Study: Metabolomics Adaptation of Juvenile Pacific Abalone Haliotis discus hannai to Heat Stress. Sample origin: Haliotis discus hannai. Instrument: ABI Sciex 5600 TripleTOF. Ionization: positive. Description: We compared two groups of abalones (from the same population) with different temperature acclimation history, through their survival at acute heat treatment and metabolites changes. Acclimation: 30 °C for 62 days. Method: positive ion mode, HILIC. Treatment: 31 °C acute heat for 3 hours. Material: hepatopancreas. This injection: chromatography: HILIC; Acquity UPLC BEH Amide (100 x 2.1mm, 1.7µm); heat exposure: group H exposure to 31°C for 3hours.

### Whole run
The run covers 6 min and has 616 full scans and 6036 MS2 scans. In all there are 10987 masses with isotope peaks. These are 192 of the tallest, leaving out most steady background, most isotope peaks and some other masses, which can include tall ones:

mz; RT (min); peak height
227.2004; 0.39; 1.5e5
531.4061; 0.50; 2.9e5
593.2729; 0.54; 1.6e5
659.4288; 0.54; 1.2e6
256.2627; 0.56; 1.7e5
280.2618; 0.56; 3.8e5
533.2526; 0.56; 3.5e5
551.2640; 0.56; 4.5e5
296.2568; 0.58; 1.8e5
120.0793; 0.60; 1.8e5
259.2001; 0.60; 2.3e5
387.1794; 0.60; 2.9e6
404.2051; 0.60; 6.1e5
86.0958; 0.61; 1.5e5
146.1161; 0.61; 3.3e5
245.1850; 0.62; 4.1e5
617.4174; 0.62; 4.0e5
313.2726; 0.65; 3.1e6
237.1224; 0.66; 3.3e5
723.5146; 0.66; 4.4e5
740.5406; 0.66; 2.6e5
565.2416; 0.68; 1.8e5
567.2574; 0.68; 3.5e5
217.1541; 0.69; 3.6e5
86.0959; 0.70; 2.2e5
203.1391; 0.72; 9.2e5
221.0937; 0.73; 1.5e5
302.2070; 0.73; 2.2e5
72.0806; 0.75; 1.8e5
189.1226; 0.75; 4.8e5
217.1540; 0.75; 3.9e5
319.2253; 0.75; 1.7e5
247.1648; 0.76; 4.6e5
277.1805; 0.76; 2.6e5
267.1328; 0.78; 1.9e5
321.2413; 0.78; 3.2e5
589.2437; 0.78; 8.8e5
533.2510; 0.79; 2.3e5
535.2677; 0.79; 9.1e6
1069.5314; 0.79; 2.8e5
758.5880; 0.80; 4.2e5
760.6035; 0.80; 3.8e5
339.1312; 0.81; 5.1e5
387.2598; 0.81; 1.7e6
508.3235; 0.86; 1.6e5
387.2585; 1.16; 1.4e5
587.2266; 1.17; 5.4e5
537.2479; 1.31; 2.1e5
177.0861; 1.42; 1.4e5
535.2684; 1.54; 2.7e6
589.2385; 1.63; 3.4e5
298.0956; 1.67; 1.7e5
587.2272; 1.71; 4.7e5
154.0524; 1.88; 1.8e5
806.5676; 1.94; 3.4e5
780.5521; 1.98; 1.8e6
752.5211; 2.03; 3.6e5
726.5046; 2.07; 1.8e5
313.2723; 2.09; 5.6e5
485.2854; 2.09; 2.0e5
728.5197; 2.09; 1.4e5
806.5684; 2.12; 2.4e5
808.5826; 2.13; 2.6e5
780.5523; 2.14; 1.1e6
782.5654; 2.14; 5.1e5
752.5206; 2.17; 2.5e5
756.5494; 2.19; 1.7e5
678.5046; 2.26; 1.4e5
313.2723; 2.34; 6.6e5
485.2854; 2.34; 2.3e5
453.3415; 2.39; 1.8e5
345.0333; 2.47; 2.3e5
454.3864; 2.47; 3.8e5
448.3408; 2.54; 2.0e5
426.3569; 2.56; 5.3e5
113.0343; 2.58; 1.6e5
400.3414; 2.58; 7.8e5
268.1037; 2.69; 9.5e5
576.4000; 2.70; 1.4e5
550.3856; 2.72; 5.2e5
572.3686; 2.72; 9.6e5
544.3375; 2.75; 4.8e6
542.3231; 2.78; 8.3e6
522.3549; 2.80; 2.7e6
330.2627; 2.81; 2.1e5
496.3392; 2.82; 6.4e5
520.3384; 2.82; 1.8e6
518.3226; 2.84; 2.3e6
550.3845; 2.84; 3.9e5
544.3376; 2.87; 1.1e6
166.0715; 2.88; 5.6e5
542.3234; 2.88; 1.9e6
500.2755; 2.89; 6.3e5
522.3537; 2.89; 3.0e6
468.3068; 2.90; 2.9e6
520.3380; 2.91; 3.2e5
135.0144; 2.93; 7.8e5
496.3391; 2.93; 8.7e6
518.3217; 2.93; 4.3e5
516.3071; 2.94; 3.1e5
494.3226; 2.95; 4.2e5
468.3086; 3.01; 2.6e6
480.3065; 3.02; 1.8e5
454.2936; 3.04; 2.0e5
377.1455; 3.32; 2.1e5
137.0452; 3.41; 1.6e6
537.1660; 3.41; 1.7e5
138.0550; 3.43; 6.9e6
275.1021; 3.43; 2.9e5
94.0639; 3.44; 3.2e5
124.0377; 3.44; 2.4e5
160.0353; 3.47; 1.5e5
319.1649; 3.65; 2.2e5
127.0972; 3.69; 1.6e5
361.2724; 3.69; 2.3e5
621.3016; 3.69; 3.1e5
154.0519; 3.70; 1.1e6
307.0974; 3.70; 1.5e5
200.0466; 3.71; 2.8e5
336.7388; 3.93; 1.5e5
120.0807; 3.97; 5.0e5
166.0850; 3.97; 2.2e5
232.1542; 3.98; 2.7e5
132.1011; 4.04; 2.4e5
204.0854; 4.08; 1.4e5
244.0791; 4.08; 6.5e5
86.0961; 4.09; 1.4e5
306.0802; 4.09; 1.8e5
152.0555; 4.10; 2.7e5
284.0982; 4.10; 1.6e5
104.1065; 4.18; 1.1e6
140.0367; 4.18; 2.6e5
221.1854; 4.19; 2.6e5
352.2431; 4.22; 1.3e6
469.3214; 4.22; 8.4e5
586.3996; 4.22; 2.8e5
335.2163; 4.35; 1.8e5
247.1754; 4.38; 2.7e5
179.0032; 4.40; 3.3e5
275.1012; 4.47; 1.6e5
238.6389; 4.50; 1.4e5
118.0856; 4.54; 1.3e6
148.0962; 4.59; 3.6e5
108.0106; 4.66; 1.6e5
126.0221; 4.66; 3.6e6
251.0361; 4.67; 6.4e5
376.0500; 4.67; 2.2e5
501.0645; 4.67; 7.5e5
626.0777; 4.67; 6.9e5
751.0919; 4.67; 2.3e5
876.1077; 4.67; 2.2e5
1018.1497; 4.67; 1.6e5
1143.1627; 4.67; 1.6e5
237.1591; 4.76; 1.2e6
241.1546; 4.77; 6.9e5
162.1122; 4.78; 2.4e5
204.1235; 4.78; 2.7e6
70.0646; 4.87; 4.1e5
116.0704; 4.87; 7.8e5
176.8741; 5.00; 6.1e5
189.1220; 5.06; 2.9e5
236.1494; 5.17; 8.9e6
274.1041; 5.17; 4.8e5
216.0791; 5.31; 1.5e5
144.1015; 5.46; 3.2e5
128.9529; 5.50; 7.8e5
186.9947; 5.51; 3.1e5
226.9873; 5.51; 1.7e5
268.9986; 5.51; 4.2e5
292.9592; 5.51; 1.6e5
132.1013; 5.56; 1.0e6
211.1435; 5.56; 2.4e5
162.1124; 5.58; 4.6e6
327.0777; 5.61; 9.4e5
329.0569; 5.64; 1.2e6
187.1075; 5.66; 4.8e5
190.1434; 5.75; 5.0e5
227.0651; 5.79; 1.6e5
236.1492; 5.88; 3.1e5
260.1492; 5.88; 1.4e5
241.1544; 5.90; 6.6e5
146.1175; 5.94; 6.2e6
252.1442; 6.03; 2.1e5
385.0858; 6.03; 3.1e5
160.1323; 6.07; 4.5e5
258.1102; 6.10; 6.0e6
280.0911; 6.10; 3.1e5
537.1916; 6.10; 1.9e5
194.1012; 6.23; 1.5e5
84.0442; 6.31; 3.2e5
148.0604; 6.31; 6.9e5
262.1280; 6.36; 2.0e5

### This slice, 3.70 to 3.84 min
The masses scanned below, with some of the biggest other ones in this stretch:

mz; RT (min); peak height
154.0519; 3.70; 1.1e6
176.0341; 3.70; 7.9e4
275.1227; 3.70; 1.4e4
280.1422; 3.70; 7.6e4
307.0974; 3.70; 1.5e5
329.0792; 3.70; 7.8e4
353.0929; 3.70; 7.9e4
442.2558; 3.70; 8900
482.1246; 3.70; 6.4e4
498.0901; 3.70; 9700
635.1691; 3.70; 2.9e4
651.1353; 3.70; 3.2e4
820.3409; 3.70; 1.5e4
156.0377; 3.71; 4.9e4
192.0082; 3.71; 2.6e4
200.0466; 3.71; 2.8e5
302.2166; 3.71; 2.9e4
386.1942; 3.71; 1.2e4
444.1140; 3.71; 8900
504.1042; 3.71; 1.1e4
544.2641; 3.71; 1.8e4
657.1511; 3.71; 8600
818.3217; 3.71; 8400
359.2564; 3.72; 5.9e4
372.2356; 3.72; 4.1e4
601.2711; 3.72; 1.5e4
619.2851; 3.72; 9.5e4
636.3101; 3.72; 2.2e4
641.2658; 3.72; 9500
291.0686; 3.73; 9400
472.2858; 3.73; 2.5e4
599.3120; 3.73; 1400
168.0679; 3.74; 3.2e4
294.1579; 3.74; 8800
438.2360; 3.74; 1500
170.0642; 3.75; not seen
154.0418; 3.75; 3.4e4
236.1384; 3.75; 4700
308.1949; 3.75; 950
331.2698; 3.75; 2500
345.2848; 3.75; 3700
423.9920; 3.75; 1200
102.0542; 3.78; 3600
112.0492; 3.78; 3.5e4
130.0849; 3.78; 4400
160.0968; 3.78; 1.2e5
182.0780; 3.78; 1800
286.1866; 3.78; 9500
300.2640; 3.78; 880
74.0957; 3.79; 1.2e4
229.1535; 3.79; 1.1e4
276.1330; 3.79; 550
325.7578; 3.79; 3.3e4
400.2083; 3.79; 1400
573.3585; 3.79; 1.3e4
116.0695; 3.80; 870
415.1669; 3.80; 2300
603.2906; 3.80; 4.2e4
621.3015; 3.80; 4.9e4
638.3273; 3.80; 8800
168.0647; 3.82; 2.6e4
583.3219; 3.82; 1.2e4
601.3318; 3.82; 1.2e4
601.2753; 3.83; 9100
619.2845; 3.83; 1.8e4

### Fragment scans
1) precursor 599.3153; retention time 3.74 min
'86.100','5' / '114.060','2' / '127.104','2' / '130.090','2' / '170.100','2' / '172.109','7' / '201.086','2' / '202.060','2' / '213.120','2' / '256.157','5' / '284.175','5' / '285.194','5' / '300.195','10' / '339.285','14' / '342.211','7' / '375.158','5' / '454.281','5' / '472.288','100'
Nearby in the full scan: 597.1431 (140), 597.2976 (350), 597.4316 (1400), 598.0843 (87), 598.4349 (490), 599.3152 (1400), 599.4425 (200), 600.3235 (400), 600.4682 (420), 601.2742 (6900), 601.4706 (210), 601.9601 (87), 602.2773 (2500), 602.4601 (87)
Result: The ion is C27H52O12P+. This scan alone may not settle the call.

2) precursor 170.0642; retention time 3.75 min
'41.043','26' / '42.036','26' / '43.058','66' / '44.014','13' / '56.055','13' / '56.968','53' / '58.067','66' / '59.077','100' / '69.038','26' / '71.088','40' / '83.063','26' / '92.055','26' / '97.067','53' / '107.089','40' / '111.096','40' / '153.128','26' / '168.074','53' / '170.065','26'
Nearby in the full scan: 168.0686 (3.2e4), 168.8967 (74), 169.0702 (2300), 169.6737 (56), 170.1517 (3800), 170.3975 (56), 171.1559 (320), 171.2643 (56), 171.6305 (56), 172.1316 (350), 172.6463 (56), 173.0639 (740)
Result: By mass alone: 58.067 C3H8N+. No confident formula. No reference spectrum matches.

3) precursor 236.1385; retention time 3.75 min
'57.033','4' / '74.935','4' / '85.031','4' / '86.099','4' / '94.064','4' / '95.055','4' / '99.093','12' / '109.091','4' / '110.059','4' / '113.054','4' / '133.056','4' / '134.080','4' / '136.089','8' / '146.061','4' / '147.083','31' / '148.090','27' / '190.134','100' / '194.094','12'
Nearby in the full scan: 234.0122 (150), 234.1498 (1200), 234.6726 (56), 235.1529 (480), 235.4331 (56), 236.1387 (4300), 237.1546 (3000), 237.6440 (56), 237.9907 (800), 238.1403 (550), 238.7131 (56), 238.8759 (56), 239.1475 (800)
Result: Losses from the precursor: C3H6 to 194.094, CH2O2 to 190.134. Assigned product ions: 194.094 C9H12N3O2+, 190.134 C11H16N3+, 147.083 C10H11O+, 99.093 C5H11N2+, 86.099 C5H12N+, 57.033 C3H5O+. Best ion formula, uncertain: C12H18N3O2+.
Possible structures for C12H17N3O2 [M+H]+ (probability):
- 1-(4,6-dimethyl-2-pyrimidinyl)-4-piperidinecarboxylic acid, Cc1cc(C)nc(N2CCC(C(=O)O)CC2)n1: 14%
- none of these: 86%

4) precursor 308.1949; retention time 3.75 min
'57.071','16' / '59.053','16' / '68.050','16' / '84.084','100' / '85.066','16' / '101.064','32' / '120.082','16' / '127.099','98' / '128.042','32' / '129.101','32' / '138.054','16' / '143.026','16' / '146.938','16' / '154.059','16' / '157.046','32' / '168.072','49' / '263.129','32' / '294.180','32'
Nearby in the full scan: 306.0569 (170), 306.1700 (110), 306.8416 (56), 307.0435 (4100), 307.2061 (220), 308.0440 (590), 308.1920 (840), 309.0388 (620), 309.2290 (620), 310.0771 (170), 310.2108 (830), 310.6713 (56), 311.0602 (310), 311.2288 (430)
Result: By mass alone: 57.071 C4H9+. No confident formula. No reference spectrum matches.

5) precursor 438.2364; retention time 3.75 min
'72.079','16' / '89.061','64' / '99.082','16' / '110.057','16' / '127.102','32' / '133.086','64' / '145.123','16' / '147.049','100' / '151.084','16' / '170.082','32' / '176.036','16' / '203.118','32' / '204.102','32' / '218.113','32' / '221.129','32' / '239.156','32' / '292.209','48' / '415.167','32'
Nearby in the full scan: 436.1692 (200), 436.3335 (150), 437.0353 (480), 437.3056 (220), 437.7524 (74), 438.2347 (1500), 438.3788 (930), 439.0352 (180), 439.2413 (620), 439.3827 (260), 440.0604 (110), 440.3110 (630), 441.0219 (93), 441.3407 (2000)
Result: By mass alone: 99.082 C6H11O+, 89.061 C4H9O2+. No confident formula. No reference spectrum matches.

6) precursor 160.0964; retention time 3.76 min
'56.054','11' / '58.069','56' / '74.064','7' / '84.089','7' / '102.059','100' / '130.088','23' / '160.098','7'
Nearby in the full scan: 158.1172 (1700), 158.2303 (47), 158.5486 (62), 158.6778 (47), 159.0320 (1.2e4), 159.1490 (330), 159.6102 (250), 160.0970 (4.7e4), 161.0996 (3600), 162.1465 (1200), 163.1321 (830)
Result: Losses from the precursor: CH2O to 130.088. Best ion formula, uncertain: C7H14NO3+. This spectrum alone may not be enough to confirm it. Much of the strong signal is not assigned to this ion.

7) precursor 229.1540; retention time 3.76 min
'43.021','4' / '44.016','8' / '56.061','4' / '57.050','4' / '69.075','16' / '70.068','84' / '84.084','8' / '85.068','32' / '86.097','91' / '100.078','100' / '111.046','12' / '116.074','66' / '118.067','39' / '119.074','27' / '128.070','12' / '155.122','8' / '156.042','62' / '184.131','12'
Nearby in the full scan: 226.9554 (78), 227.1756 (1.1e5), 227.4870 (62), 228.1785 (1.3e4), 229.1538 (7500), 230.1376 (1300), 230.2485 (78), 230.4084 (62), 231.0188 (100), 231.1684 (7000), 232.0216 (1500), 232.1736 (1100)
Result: Fragments: 118.067 C8H8N+, 111.046 C6H7O2+, 100.078 C5H10NO+, 86.097 C5H12N+. C11H21N2O3+; most likely C11H20N2O3 as [M+H]+. No structure assigned. Class: Carboxylic acids and derivatives.
Possible structures for C11H20N2O3 [M+H]+ (probability):
- H-Ile-Pro-OH, CCC(C)C(N)C(=O)N1CCCC1C(=O)O: 22%
- Leucylproline, CC(C)CC(N)C(=O)N1CCCC1C(=O)O: 9%
- none of these: 69%

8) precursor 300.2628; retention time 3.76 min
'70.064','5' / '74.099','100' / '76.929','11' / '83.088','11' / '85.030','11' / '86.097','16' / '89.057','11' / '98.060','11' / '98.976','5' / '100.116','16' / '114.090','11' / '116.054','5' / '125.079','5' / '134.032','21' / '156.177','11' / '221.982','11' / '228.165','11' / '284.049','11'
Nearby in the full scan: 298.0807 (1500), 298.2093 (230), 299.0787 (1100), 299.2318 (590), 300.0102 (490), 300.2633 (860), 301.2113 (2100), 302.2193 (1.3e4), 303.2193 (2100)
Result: By mass alone: 86.097 C5H12N+, 85.030 C4H5O2+, 70.064 C4H8N+. No confident formula. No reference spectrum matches.

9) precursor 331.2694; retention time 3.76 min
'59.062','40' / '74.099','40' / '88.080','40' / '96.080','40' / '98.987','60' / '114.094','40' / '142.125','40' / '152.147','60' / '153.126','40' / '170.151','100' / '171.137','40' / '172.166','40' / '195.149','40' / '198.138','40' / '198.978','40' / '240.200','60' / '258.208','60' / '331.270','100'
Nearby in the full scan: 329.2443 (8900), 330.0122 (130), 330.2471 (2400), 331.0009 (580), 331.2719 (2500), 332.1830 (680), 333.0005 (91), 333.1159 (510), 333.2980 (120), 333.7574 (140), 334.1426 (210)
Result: By mass alone: 59.062 C2H7N2+. No confident formula. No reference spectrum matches.

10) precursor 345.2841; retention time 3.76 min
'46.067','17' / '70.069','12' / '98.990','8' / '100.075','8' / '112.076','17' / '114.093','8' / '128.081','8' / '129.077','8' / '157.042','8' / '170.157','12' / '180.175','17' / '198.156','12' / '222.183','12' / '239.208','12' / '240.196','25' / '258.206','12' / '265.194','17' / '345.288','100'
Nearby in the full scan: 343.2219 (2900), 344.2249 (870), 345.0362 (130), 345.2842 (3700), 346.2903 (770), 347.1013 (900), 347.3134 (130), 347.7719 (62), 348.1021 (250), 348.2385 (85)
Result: No confident formula. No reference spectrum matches.

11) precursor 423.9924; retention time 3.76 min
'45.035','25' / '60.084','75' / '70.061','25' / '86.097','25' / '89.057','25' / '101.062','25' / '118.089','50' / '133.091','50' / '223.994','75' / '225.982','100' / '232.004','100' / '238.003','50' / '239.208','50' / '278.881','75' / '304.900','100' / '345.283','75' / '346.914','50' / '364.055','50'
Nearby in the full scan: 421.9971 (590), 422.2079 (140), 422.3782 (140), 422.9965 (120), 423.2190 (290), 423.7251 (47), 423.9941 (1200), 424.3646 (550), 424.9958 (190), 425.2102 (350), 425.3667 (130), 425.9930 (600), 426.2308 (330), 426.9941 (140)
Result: By mass alone: 118.089 C5H12NO2+, 86.097 C5H12N+. No confident formula. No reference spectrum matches.

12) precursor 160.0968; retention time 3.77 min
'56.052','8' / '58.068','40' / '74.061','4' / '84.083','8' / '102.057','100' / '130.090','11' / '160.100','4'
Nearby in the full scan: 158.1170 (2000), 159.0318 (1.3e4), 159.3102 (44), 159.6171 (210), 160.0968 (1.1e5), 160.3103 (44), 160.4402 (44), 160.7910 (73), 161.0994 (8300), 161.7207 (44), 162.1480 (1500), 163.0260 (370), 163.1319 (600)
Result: Peaks explained: 102.057 C4H8NO2+, 84.083 C5H10N+, 74.061 C3H8NO+. The ion is C7H14NO3+. Class: Carboxylic acids and derivatives.

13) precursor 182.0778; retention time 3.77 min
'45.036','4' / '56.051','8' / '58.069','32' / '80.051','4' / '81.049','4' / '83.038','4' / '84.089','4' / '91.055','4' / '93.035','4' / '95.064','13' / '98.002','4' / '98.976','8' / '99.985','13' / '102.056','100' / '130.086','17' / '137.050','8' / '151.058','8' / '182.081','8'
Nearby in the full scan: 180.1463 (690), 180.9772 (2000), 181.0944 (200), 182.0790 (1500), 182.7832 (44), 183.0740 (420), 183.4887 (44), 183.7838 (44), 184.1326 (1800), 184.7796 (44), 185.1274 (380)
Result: The ion is C7H13NNaO3+. Another ion of the same compound would help confirm this.

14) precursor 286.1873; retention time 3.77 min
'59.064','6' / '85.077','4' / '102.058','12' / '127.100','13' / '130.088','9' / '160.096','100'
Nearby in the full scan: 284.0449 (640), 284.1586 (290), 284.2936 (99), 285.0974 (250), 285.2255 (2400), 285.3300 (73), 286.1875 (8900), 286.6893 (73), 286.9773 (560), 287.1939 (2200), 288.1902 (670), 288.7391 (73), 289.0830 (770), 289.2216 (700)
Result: No confident formula. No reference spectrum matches.

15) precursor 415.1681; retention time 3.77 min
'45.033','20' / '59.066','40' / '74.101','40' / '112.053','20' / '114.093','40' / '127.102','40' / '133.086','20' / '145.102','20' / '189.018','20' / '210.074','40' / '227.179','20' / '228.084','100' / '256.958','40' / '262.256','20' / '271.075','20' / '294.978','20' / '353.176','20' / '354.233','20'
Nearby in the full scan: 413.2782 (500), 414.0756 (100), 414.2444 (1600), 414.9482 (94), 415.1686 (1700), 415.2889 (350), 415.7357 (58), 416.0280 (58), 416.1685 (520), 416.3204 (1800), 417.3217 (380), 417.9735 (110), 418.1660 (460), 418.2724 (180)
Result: By mass alone: 145.102 C11H13+, 45.033 C2H5O+. No confident formula. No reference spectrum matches.

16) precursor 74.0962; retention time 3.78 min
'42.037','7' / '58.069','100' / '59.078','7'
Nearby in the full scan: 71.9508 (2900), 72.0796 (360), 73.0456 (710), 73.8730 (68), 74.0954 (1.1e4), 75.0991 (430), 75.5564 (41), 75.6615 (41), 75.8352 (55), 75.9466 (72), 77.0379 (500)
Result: The ion is C4H12N+. Much of the strong signal is not assigned to this ion.

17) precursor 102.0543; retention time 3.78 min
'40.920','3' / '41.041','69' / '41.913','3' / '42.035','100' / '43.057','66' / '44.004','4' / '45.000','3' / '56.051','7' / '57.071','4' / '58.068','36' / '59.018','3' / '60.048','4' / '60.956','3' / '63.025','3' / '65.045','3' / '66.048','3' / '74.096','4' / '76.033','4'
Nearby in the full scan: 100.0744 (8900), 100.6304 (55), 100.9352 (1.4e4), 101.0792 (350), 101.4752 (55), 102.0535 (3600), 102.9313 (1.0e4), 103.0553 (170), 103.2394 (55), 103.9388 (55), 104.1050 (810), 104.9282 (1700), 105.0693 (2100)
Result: Peaks explained: 56.051 C3H6N+, 42.035 C2H4N+. Best ion formula, uncertain: C4H8NO2+.

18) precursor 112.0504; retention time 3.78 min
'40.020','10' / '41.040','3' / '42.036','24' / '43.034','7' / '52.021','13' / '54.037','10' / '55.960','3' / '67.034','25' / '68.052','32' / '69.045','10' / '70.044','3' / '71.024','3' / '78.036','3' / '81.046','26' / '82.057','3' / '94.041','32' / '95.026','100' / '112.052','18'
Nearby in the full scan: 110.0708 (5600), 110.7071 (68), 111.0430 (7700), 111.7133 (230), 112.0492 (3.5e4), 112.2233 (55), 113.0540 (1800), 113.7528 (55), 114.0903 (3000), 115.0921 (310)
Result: Peaks explained: 95.026 C4H3N2O+, 94.041 C4H4N3+, 69.045 C3H5N2+. C4H6N3O+; most likely C4H5N3O as [M+H]+. No structure assigned. Class: Diazines.
Possible structures for C4H5N3O [M+H]+ (probability):
- Cytosine, N=c1ccnc(O)[nH]1: 35%
- none of these: 65%

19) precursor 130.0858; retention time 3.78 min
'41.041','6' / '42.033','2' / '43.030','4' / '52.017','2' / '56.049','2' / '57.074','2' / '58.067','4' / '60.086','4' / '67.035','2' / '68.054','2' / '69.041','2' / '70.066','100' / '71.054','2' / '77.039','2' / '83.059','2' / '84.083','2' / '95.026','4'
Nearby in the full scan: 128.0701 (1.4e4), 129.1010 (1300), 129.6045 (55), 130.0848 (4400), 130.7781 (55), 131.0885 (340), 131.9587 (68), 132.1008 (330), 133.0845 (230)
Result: Losses from the precursor: C2H4O2 to 70.066. Best ion formula, uncertain: C6H12NO2+. Possibly formed in the source.

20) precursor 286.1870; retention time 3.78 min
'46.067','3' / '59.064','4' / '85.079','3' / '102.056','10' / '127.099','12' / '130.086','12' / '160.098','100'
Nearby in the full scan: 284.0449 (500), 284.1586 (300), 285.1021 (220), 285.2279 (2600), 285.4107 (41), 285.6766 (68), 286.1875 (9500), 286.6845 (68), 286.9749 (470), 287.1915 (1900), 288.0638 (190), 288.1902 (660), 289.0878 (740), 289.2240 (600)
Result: No confident formula. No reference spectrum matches.

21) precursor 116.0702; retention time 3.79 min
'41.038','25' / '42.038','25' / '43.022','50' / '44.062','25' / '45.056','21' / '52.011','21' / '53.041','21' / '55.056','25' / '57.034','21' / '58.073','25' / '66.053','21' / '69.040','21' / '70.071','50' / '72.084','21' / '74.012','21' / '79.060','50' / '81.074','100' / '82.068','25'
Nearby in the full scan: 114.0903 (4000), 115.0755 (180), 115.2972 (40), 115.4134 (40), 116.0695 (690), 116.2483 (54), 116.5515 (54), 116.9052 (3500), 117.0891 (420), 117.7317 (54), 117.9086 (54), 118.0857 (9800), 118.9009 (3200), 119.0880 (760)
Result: Losses from the precursor: C2H5NO2 to 41.038. Peaks explained: 57.034 C3H5O+, 41.038 C3H5+. Best ion formula, uncertain: C5H10NO2+. Much of the strong signal is not assigned to this ion.

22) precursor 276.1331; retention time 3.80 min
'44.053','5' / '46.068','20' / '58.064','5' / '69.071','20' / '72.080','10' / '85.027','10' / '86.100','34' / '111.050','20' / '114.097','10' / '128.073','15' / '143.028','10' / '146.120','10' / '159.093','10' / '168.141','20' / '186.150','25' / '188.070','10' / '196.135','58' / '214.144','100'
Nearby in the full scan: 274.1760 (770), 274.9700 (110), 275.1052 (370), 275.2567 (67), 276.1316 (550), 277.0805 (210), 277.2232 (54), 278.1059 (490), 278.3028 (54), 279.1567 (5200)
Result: Best ion formula, uncertain: C14H18N3O3+. This spectrum alone may not be enough to confirm it.

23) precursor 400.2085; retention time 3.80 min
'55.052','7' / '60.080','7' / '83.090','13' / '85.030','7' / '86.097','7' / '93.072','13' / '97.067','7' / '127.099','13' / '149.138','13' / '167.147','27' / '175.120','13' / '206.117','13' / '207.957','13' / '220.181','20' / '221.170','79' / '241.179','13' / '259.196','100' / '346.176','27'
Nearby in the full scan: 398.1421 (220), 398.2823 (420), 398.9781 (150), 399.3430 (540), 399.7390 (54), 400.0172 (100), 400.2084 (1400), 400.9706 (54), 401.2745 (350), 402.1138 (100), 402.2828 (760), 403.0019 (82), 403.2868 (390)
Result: By mass alone: 97.067 C6H9O+, 93.072 C7H9+, 86.097 C5H12N+, 85.030 C4H5O2+, 60.080 C3H10N+. No confident formula. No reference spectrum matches.

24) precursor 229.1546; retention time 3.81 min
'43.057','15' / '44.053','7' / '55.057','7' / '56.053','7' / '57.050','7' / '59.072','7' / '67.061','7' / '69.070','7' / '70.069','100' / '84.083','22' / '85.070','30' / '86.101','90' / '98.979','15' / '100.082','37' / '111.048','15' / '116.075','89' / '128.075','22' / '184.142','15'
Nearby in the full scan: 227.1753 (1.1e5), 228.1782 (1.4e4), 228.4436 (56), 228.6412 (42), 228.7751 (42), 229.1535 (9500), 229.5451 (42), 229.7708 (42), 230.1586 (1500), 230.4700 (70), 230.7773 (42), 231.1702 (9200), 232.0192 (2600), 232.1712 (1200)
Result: Peaks explained: 84.083 C5H10N+, 69.070 C5H9+. Best ion formula, uncertain: C11H21N2O3+. Much of the strong signal is not assigned to this ion.

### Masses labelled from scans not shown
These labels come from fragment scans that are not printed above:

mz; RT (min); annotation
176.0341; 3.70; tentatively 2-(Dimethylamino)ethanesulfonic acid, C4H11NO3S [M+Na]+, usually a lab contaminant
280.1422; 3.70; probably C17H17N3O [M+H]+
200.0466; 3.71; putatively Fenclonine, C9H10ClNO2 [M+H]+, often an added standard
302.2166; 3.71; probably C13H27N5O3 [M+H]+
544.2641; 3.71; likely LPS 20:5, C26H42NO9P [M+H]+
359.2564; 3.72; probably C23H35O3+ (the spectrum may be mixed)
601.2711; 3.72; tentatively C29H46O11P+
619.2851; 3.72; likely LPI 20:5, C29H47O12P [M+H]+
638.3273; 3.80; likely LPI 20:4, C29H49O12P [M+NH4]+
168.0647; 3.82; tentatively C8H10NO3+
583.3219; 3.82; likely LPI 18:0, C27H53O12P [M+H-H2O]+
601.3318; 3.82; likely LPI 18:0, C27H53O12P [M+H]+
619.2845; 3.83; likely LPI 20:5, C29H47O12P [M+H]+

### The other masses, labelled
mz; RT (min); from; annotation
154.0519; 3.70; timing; probably [M+H]+ of the molecule that gives 176.0341 (tentatively 2-(Dimethylamino)ethanesulfonic acid), usually a lab contaminant
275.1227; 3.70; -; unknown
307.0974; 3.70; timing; probably [2M+H]+ of the molecule that gives 176.0341 (tentatively 2-(Dimethylamino)ethanesulfonic acid), usually a lab contaminant
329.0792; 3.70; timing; probably [2M+Na]+ of the molecule that gives 176.0341 (tentatively 2-(Dimethylamino)ethanesulfonic acid), usually a lab contaminant
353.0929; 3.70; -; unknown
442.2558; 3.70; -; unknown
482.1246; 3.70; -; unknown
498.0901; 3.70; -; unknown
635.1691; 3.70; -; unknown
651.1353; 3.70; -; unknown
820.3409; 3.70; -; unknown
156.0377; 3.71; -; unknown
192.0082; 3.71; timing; probably [M+K]+ of the molecule that gives 176.0341 (tentatively 2-(Dimethylamino)ethanesulfonic acid), usually a lab contaminant
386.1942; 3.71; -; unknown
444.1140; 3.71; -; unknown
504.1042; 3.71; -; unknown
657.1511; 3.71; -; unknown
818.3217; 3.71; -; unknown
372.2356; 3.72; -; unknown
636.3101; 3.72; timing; probably [M+NH4]+ of the molecule that gives 619.2851 (likely LPI 20:5)
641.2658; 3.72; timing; probably [M+Na]+ of the molecule that gives 619.2851 (likely LPI 20:5)
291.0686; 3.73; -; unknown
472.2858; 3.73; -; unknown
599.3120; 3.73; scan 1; probably C27H52O12P+
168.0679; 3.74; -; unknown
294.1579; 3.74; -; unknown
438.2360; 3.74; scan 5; unknown
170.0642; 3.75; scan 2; unknown
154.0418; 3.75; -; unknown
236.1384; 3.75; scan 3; tentatively C12H18N3O2+
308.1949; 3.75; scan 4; unknown
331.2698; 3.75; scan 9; unknown
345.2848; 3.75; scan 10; unknown
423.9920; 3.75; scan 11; unknown
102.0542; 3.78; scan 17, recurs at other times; tentatively C4H8NO2+ (perhaps background, or a peak's tail)
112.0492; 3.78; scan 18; probably C4H5N3O [M+H]+
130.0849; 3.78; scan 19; tentatively C6H12NO2+
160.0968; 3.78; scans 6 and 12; tentatively C7H14NO3+ (the spectrum may be mixed)
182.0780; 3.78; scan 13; probably C7H13NNaO3+
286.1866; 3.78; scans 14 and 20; unknown
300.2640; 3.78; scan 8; unknown
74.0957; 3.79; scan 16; probably C4H12N+ (the spectrum may be mixed)
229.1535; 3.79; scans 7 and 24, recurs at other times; probably C11H20N2O3 [M+H]+ (perhaps background, or a peak's tail)
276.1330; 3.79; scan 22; tentatively C14H18N3O3+
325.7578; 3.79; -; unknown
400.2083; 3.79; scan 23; unknown
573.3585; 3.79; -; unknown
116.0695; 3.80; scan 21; tentatively C5H10NO2+ (the spectrum may be mixed)
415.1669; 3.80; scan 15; unknown
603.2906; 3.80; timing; probably [M+H-H2O]+ of the molecule that gives 638.3273 (likely LPI 20:4)
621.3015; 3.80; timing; probably [M+H]+ of the molecule that gives 638.3273 (likely LPI 20:4)
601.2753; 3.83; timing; probably [M+H-H2O]+ of the molecule that gives 619.2845 (likely LPI 20:5)

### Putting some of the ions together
- At 3.70 min, 5 masses probably come from one molecule, tentatively 2-(Dimethylamino)ethanesulfonic acid (C4H11NO3S), usually a lab contaminant: 176.0341 [M+Na]+, 154.0519 [M+H]+, 192.0082 [M+K]+, 307.0974 [2M+H]+ and 329.0792 [2M+Na]+.
- At 3.72 min, 3 masses probably come from one molecule, likely LPI 20:5 (C29H47O12P): 619.2851 [M+H]+, 641.2658 [M+Na]+ and 636.3101 [M+NH4]+.
- At 3.80 min, 3 masses probably come from one molecule, likely LPI 20:4 (C29H49O12P): 638.3273 [M+NH4]+, 621.3015 [M+H]+ and 603.2906 [M+H-H2O]+.
- At 3.83 min, 2 masses probably come from one molecule, likely LPI 20:5 (C29H47O12P): 619.2845 [M+H]+ and 601.2753 [M+H-H2O]+.